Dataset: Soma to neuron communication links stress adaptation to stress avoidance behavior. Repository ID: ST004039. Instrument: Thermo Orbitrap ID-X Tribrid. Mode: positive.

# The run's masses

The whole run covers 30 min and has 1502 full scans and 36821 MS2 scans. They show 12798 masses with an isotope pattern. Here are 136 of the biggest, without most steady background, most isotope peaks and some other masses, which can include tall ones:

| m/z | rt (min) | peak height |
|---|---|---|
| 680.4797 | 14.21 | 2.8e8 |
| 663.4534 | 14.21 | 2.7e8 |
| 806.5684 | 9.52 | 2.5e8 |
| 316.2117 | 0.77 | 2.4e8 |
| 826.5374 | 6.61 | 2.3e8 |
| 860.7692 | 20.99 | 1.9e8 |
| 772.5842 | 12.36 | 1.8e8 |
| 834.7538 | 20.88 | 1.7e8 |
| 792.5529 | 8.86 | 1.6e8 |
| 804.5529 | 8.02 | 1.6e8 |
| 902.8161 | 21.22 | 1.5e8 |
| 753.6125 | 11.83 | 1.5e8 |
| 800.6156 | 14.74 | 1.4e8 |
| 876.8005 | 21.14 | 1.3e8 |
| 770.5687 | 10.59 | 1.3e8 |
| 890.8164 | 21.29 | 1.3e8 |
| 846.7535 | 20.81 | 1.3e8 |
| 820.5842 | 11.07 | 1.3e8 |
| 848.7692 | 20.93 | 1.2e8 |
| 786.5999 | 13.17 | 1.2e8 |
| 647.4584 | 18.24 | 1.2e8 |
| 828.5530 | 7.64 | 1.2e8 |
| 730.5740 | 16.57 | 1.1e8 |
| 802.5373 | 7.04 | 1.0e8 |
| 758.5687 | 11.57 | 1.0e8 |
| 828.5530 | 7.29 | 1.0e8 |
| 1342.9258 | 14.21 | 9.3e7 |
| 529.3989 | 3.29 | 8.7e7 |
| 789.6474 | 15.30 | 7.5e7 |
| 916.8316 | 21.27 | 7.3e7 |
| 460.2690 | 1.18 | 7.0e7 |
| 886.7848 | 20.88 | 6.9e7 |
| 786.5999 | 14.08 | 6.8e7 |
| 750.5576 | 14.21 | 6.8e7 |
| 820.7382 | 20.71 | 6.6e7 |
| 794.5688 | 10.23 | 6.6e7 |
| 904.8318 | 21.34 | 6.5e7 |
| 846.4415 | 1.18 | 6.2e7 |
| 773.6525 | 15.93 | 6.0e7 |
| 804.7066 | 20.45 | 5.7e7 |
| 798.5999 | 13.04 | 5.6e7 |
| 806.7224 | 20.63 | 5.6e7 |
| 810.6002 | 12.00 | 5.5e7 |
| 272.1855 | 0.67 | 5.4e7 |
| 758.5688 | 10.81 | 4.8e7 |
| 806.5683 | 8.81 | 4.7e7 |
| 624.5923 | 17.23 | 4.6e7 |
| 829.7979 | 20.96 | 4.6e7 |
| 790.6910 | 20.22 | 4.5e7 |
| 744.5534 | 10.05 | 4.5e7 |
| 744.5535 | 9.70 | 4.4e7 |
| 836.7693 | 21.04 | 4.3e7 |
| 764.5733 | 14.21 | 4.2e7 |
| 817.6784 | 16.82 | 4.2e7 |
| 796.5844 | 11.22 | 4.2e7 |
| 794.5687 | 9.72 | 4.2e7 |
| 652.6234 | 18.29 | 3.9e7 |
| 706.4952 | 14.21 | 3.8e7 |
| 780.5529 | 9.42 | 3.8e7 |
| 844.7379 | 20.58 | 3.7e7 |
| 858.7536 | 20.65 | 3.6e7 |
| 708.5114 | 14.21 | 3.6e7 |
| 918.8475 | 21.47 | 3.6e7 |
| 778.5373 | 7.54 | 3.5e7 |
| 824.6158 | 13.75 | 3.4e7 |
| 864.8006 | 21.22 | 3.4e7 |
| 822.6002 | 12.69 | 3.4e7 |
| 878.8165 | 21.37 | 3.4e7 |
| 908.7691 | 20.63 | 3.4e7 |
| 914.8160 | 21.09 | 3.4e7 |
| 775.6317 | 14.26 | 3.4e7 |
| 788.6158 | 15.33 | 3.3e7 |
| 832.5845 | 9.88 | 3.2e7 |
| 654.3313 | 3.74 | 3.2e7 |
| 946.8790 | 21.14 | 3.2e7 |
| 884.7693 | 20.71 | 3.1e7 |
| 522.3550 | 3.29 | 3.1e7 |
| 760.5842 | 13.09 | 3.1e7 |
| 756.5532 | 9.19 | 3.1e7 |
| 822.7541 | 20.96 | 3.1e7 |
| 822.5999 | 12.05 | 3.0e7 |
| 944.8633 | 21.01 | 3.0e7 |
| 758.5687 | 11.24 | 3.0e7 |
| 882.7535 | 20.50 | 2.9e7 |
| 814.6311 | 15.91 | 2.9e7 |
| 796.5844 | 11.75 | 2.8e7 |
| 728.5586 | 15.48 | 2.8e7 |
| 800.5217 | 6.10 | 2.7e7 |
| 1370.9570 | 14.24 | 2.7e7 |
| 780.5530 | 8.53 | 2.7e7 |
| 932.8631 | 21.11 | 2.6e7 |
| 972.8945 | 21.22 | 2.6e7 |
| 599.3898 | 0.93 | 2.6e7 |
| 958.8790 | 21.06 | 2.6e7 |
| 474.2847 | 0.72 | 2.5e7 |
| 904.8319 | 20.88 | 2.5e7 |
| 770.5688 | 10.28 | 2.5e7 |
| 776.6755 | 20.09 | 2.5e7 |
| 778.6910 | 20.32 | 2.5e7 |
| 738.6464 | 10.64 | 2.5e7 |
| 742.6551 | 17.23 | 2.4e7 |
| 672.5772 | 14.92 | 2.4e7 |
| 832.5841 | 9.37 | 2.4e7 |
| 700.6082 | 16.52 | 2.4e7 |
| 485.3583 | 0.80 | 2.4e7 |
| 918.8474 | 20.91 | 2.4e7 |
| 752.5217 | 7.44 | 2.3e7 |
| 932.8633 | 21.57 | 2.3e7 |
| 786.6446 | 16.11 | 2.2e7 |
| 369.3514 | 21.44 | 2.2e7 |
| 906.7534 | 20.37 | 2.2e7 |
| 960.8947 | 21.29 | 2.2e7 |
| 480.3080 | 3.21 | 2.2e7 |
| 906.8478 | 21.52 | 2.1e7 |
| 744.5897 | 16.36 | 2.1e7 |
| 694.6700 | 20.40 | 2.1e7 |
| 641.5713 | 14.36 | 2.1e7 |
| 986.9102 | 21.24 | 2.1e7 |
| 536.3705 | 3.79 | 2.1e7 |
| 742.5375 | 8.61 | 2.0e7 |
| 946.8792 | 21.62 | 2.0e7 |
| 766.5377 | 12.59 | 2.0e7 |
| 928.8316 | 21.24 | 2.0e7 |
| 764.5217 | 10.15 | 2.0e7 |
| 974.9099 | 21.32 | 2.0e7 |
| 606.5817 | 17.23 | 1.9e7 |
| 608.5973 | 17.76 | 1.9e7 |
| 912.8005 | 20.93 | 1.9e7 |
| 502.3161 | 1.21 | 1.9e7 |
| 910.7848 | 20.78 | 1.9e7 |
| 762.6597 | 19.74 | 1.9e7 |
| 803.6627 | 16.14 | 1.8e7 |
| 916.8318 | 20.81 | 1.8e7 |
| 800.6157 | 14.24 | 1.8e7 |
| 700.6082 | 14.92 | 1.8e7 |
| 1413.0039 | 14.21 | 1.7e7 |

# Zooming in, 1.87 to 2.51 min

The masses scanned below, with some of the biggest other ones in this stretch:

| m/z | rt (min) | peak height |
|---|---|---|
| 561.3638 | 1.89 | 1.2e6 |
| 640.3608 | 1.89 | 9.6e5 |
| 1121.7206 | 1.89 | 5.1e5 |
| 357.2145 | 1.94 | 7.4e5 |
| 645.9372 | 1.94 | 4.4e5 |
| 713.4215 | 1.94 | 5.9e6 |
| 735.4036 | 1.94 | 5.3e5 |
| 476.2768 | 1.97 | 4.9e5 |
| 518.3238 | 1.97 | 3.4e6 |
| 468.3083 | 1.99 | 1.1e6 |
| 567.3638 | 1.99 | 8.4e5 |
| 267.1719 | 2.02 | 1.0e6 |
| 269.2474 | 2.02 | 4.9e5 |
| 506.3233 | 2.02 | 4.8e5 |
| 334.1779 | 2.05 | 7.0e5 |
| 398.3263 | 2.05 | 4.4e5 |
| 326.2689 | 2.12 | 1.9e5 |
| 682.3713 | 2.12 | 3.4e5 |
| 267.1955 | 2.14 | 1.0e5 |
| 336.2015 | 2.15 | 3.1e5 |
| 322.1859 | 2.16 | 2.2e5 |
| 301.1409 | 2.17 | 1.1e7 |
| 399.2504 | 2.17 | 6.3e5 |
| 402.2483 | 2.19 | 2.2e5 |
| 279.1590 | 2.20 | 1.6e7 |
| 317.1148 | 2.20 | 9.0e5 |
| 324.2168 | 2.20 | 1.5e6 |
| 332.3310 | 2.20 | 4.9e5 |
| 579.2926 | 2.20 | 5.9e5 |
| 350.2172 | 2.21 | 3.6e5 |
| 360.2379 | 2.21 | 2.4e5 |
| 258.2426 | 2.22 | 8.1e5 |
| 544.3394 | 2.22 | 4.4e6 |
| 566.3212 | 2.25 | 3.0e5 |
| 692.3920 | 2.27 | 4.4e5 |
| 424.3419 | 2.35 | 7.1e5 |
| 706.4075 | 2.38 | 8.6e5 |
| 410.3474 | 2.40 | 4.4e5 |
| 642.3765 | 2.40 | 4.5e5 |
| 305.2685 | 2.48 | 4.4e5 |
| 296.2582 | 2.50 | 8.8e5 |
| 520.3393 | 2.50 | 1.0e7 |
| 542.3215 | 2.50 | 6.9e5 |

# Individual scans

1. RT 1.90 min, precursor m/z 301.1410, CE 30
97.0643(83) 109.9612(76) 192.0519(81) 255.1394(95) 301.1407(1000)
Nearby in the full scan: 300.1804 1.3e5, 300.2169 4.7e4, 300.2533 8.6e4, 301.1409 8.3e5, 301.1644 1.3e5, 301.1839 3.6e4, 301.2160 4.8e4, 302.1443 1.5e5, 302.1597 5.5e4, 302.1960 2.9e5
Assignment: The ion is C16H22NaO4+. A better scan would help confirm this.

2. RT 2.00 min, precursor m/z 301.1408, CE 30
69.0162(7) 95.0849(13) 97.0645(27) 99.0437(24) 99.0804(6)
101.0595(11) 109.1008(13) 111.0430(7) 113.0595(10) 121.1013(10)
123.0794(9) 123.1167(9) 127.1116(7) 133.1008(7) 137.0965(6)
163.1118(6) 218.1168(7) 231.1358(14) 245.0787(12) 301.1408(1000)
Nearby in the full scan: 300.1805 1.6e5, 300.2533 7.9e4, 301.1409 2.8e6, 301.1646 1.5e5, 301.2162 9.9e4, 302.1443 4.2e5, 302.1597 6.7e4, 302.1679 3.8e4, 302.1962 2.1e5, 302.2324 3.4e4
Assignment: C16H22NaO4+; most likely C16H22O4 as [M+Na]+. No structure assigned.
Possible structures for C16H22O4 [M+Na]+ (probability):
  Diisobutyl phthalate, CC(C)COC(=O)c1ccccc1C(=O)OCC(C)C 6%
  Dibutyl terephthalate, CCCCOC(=O)c1ccc(C(=O)OCCCC)cc1 5%
  CCCCCCOc1ccc(C(=O)CCC(=O)O)cc1 5%
  something else 84%
Peaks:
  301.1408 = C16H22NaO4+ (precursor)
  245.0787 = C12H14NaO4+ (C4H8 lost)
  231.1358 = C13H20NaO2+ (C3H2O2 lost)
  163.1118 = C11H15O+ (C5H7NaO3 lost)
  137.0965 = C9H13O+ (C7H9NaO3 lost)
  133.1008 = C10H13+ (C6H9NaO4 lost)
  127.1116 = C8H15O+ (C8H7NaO3 lost)
  123.1167 = C9H15+ (C7H7NaO4 lost)
  123.0794 = C8H11O+ (C8H11NaO3 lost)
  121.1013 = C9H13+ (C7H9NaO4 lost)
  113.0595 = C6H9O2+ (C10H13NaO2 lost)
  111.0430 = C6H7O2+ (C10H15NaO2 lost)
  109.1008 = C8H13+ (C8H9NaO4 lost)
  101.0595 = C5H9O2+
  99.0804 = C6H11O+
  99.0437 = C5H7O2+
  97.0645 = C6H9O+
  95.0849 = C7H11+

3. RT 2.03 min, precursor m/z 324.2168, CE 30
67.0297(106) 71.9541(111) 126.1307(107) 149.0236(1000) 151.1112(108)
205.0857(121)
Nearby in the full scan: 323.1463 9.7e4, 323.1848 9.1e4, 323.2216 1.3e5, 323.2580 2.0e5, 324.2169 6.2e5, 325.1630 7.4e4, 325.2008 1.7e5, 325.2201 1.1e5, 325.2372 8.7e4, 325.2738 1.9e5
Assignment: The ion is C18H30NO4+. Likely class: Benzene and substituted derivatives.
Peaks:
  151.1112 = C10H15O+ (C8H15NO3 lost)
  149.0236 = C8H5O3+

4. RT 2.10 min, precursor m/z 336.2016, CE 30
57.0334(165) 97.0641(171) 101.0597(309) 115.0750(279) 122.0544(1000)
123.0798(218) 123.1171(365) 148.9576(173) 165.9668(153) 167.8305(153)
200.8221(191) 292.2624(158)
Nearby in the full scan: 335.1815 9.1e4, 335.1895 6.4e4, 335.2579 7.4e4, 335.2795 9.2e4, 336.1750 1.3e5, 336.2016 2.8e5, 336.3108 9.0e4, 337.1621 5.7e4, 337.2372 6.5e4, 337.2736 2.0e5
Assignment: The ion is C15H30NO7+. A better scan would help confirm this. Some main peaks are unassigned, so the spectrum may be mixed. The spectrum may be mixed.

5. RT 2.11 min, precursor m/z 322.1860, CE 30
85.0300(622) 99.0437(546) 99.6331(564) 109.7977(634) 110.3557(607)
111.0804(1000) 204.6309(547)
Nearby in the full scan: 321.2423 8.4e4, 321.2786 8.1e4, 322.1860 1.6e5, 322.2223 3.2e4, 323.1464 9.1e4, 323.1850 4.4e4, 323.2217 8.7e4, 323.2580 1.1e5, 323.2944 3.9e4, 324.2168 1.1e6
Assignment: Best ion formula, uncertain: C14H28NO7+. A better scan would help confirm this. Some main peaks are unassigned, so the spectrum may be mixed.

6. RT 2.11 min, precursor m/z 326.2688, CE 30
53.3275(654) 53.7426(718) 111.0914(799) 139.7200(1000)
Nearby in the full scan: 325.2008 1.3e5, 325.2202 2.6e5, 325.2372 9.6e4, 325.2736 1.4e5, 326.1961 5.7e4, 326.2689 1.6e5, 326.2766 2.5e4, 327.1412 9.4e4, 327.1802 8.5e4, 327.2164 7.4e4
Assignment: The ion is C19H36NO3+. A better scan would help confirm this. Some main peaks are unassigned, so the spectrum may be mixed. The spectrum may be mixed.

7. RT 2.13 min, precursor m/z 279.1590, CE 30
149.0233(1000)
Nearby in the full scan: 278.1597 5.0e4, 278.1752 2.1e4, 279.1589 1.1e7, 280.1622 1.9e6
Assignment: Appears at about the same time as scan 2, and the two masses fit one molecule, C16H22O4, as [M+Na]+ there and [M+H]+ here. [M+H]+ of C16H22O4; a weak lead is Dibutyl phthalate, CCCCOC(=O)c1ccccc1C(=O)OCCCC or something close to it. Likely class: Benzene and substituted derivatives.
Peaks:
  149.0233 = C8H5O3+ (C8H18O lost)

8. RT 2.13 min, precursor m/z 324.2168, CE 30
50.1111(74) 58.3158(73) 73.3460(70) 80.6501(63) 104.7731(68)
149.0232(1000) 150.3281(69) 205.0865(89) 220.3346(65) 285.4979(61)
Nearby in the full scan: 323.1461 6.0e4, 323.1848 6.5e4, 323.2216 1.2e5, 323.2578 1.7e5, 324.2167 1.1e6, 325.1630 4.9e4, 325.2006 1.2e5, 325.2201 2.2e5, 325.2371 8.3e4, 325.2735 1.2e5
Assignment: C18H30NO4+; most likely C18H26O4 as [M+NH4]+. No structure assigned. Likely class: Benzene and substituted derivatives.
Possible structures for C18H26O4 [M+NH4]+ (probability):
  1-O-butyl 2-O-hexyl benzene-1,2-dicarboxylate, CCCCCCOC(=O)c1ccccc1C(=O)OCCCC 18%
  something else 82%
Peaks:
  149.0232 = C8H5O3+

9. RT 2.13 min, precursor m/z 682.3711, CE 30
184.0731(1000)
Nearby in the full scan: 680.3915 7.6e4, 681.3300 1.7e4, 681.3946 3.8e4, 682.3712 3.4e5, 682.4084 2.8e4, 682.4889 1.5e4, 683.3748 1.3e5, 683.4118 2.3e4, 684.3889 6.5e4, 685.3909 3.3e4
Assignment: Tentative formulas, best first: C35H57NO10P+, score 0.69.

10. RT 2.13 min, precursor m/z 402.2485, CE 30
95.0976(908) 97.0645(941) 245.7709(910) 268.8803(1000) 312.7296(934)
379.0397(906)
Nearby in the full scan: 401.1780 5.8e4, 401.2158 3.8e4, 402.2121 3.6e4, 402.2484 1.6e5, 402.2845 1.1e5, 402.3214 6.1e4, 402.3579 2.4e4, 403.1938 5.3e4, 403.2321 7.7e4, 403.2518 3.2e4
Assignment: Best ion formula, uncertain: C20H36NO7+. This ion alone may not settle the call. Some main peaks are unassigned, so the spectrum may be mixed. The spectrum may be mixed.

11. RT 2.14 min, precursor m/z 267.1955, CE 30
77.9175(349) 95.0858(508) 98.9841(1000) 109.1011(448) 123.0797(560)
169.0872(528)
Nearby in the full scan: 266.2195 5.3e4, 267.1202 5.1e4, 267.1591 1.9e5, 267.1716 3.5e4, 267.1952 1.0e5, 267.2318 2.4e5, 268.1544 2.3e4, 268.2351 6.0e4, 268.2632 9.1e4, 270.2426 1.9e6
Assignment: Best ion formula, uncertain: C16H27O3+. A better scan would help confirm this. The spectrum may be mixed.

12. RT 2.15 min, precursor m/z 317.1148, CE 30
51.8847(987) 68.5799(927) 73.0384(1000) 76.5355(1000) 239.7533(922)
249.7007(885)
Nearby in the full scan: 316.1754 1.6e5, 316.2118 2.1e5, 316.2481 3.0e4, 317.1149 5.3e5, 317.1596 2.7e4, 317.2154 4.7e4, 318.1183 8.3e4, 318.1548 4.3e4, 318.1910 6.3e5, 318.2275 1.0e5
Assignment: Comes out with scan 7, and together they fit one molecule, C16H22O4, as [M+H]+ there and [M+K]+ here. The ion is then C16H22KO4+.

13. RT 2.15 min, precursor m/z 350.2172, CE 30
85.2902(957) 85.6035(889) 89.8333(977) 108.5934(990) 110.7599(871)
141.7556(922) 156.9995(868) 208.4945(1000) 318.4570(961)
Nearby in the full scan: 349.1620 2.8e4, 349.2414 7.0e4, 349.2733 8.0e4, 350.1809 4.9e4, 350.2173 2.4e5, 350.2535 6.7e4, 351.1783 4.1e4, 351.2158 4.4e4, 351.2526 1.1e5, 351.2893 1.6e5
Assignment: The ion is C16H32NO7+. A better scan would help confirm this. Some main peaks are unassigned, so the spectrum may be mixed.

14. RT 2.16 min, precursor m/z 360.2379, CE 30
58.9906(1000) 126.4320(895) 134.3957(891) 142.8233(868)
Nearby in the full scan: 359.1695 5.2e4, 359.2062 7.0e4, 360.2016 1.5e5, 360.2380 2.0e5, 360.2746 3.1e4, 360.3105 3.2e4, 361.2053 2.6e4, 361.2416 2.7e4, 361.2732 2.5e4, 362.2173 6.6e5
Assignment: Best ion formula, uncertain: C18H34NO6+. A better scan would help confirm this. Some main peaks are unassigned, so the spectrum may be mixed. The spectrum may be mixed.

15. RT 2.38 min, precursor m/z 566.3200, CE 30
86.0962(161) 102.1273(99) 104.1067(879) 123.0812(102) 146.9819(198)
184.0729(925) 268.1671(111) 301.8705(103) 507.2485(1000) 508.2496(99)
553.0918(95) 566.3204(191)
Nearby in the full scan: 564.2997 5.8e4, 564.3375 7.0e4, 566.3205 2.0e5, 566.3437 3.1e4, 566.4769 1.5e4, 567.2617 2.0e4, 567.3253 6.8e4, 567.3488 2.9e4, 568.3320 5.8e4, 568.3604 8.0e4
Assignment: The ion is C28H50NNaO7P+. Likely class: Glycerophospholipids.
Peaks:
  566.3204 = C28H50NNaO7P+ (precursor)
  507.2485 = C25H41NaO7P+ (C3H9N lost)
  146.9819 = C2H5NaO4P+
  104.1067 = C5H14NO+
  102.1273 = C6H16N+
  86.0962 = C5H12N+

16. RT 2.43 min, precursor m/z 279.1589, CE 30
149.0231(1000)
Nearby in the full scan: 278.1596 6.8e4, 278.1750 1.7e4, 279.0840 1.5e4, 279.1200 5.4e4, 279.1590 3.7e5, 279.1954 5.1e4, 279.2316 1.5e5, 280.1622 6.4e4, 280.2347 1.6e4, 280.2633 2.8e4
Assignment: This mass peaks at the same time as that of scan 2, and the two masses fit one molecule, C16H22O4, as [M+Na]+ there and [M+H]+ here. The ion is then C16H23O4+.
Possible structures for C16H22O4 [M+H]+ (probability):
  Dibutyl phthalate, CCCCOC(=O)c1ccccc1C(=O)OCCCC 26%
  Diisobutyl phthalate, CC(C)COC(=O)c1ccccc1C(=O)OCC(C)C 7%
  Octyl hydrogen phthalate, CCCCCCCCOC(=O)c1ccccc1C(=O)O 3%
  something else 64%
Peaks:
  149.0231 = C8H5O3+ (C8H18O lost)

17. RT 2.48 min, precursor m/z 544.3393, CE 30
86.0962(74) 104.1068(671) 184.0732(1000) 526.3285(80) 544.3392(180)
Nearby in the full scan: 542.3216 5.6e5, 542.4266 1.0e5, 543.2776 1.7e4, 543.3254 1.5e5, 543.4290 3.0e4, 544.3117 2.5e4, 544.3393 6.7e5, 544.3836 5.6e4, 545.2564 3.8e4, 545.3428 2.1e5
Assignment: Fragments are those of a lysophosphatidylcholine. Mass fits LPC 20:4, C28H50NO7P, as [M+H]+. Double-bond position and branching are not determined.
Peaks:
  544.3392 = C28H51NO7P+ (precursor)
  526.3285 = C28H49NO6P+ (H2O lost)
  184.0732 = C5H15NO4P+
  104.1068 = C5H14NO+
  86.0962 = C5H12N+

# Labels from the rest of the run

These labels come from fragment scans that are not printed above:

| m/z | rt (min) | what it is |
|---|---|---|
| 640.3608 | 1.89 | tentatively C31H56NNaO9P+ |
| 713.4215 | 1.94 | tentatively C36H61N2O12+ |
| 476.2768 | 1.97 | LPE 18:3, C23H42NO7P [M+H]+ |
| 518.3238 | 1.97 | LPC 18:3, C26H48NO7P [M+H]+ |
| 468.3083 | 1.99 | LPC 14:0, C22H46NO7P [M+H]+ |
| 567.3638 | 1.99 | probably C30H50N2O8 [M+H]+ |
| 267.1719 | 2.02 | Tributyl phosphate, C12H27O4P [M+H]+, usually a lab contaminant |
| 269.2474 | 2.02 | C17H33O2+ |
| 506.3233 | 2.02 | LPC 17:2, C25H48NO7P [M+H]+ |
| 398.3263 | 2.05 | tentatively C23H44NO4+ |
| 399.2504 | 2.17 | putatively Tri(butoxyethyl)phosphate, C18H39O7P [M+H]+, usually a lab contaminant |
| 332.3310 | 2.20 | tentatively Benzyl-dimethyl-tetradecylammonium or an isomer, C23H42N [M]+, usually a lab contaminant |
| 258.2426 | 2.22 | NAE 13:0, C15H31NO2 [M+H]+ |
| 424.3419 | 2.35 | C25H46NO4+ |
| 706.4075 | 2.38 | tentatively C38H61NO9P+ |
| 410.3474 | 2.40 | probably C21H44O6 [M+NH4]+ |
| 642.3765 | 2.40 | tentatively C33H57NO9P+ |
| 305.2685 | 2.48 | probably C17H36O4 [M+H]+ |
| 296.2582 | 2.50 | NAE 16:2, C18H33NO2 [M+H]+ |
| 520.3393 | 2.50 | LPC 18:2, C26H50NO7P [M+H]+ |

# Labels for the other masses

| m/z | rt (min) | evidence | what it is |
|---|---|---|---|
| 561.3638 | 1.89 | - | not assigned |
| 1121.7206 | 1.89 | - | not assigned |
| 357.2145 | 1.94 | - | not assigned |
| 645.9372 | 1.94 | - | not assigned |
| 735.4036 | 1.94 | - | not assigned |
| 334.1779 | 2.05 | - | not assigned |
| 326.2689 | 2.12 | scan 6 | probably C19H36NO3+ (the spectrum may be mixed) |
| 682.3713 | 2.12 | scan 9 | not assigned |
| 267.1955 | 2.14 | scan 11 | tentatively C16H27O3+ (the spectrum may be mixed) |
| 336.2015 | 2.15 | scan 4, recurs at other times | probably C15H30NO7+ (the spectrum may be mixed) (perhaps background, or a peak's tail) |
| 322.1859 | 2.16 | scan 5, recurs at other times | tentatively C14H28NO7+ (the spectrum may be mixed) (perhaps background, or a peak's tail) |
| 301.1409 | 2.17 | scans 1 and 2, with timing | probably [M+Na]+ of the molecule that gives 279.1590 (tentatively Dibutyl phthalate or an isomer), usually a lab contaminant |
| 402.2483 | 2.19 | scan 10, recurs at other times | tentatively C20H36NO7+ (the spectrum may be mixed) (perhaps background, or a peak's tail) |
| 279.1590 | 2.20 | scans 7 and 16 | tentatively Dibutyl phthalate or an isomer, C16H22O4 [M+H]+, usually a lab contaminant |
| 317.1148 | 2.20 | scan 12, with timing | probably [M+K]+ of the molecule that gives 279.1590 (tentatively Dibutyl phthalate or an isomer), usually a lab contaminant |
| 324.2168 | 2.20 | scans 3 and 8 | probably C18H26O4 [M+NH4]+ |
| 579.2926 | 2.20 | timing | probably [2M+Na]+ of the molecule that gives 279.1590 (tentatively Dibutyl phthalate or an isomer), usually a lab contaminant |
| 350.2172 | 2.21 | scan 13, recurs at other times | probably C16H32NO7+ (the spectrum may be mixed) (perhaps background, or a peak's tail) |
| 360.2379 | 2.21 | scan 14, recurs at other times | tentatively C18H34NO6+ (the spectrum may be mixed) (perhaps background, or a peak's tail) |
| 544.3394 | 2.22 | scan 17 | LPC 20:4, C28H50NO7P [M+H]+ |
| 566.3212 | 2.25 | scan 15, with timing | probably [M+Na]+ of the molecule that gives 544.3394 (LPC 20:4) |
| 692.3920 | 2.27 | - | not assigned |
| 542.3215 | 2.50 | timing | probably [M+Na]+ of the molecule that gives 520.3393 (LPC 18:2) |

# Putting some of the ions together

- At 2.20 min, 4 masses probably come from one molecule, tentatively Dibutyl phthalate or an isomer (C16H22O4), usually a lab contaminant: 279.1590 [M+H]+, 301.1409 [M+Na]+, 317.1148 [M+K]+ and 579.2926 [2M+Na]+.
- At 2.22 min, 2 masses probably come from one molecule, LPC 20:4 (C28H50NO7P): 544.3394 [M+H]+ and 566.3212 [M+Na]+.
- At 2.50 min, 2 masses probably come from one molecule, LPC 18:2 (C26H50NO7P): 520.3393 [M+H]+ and 542.3215 [M+Na]+.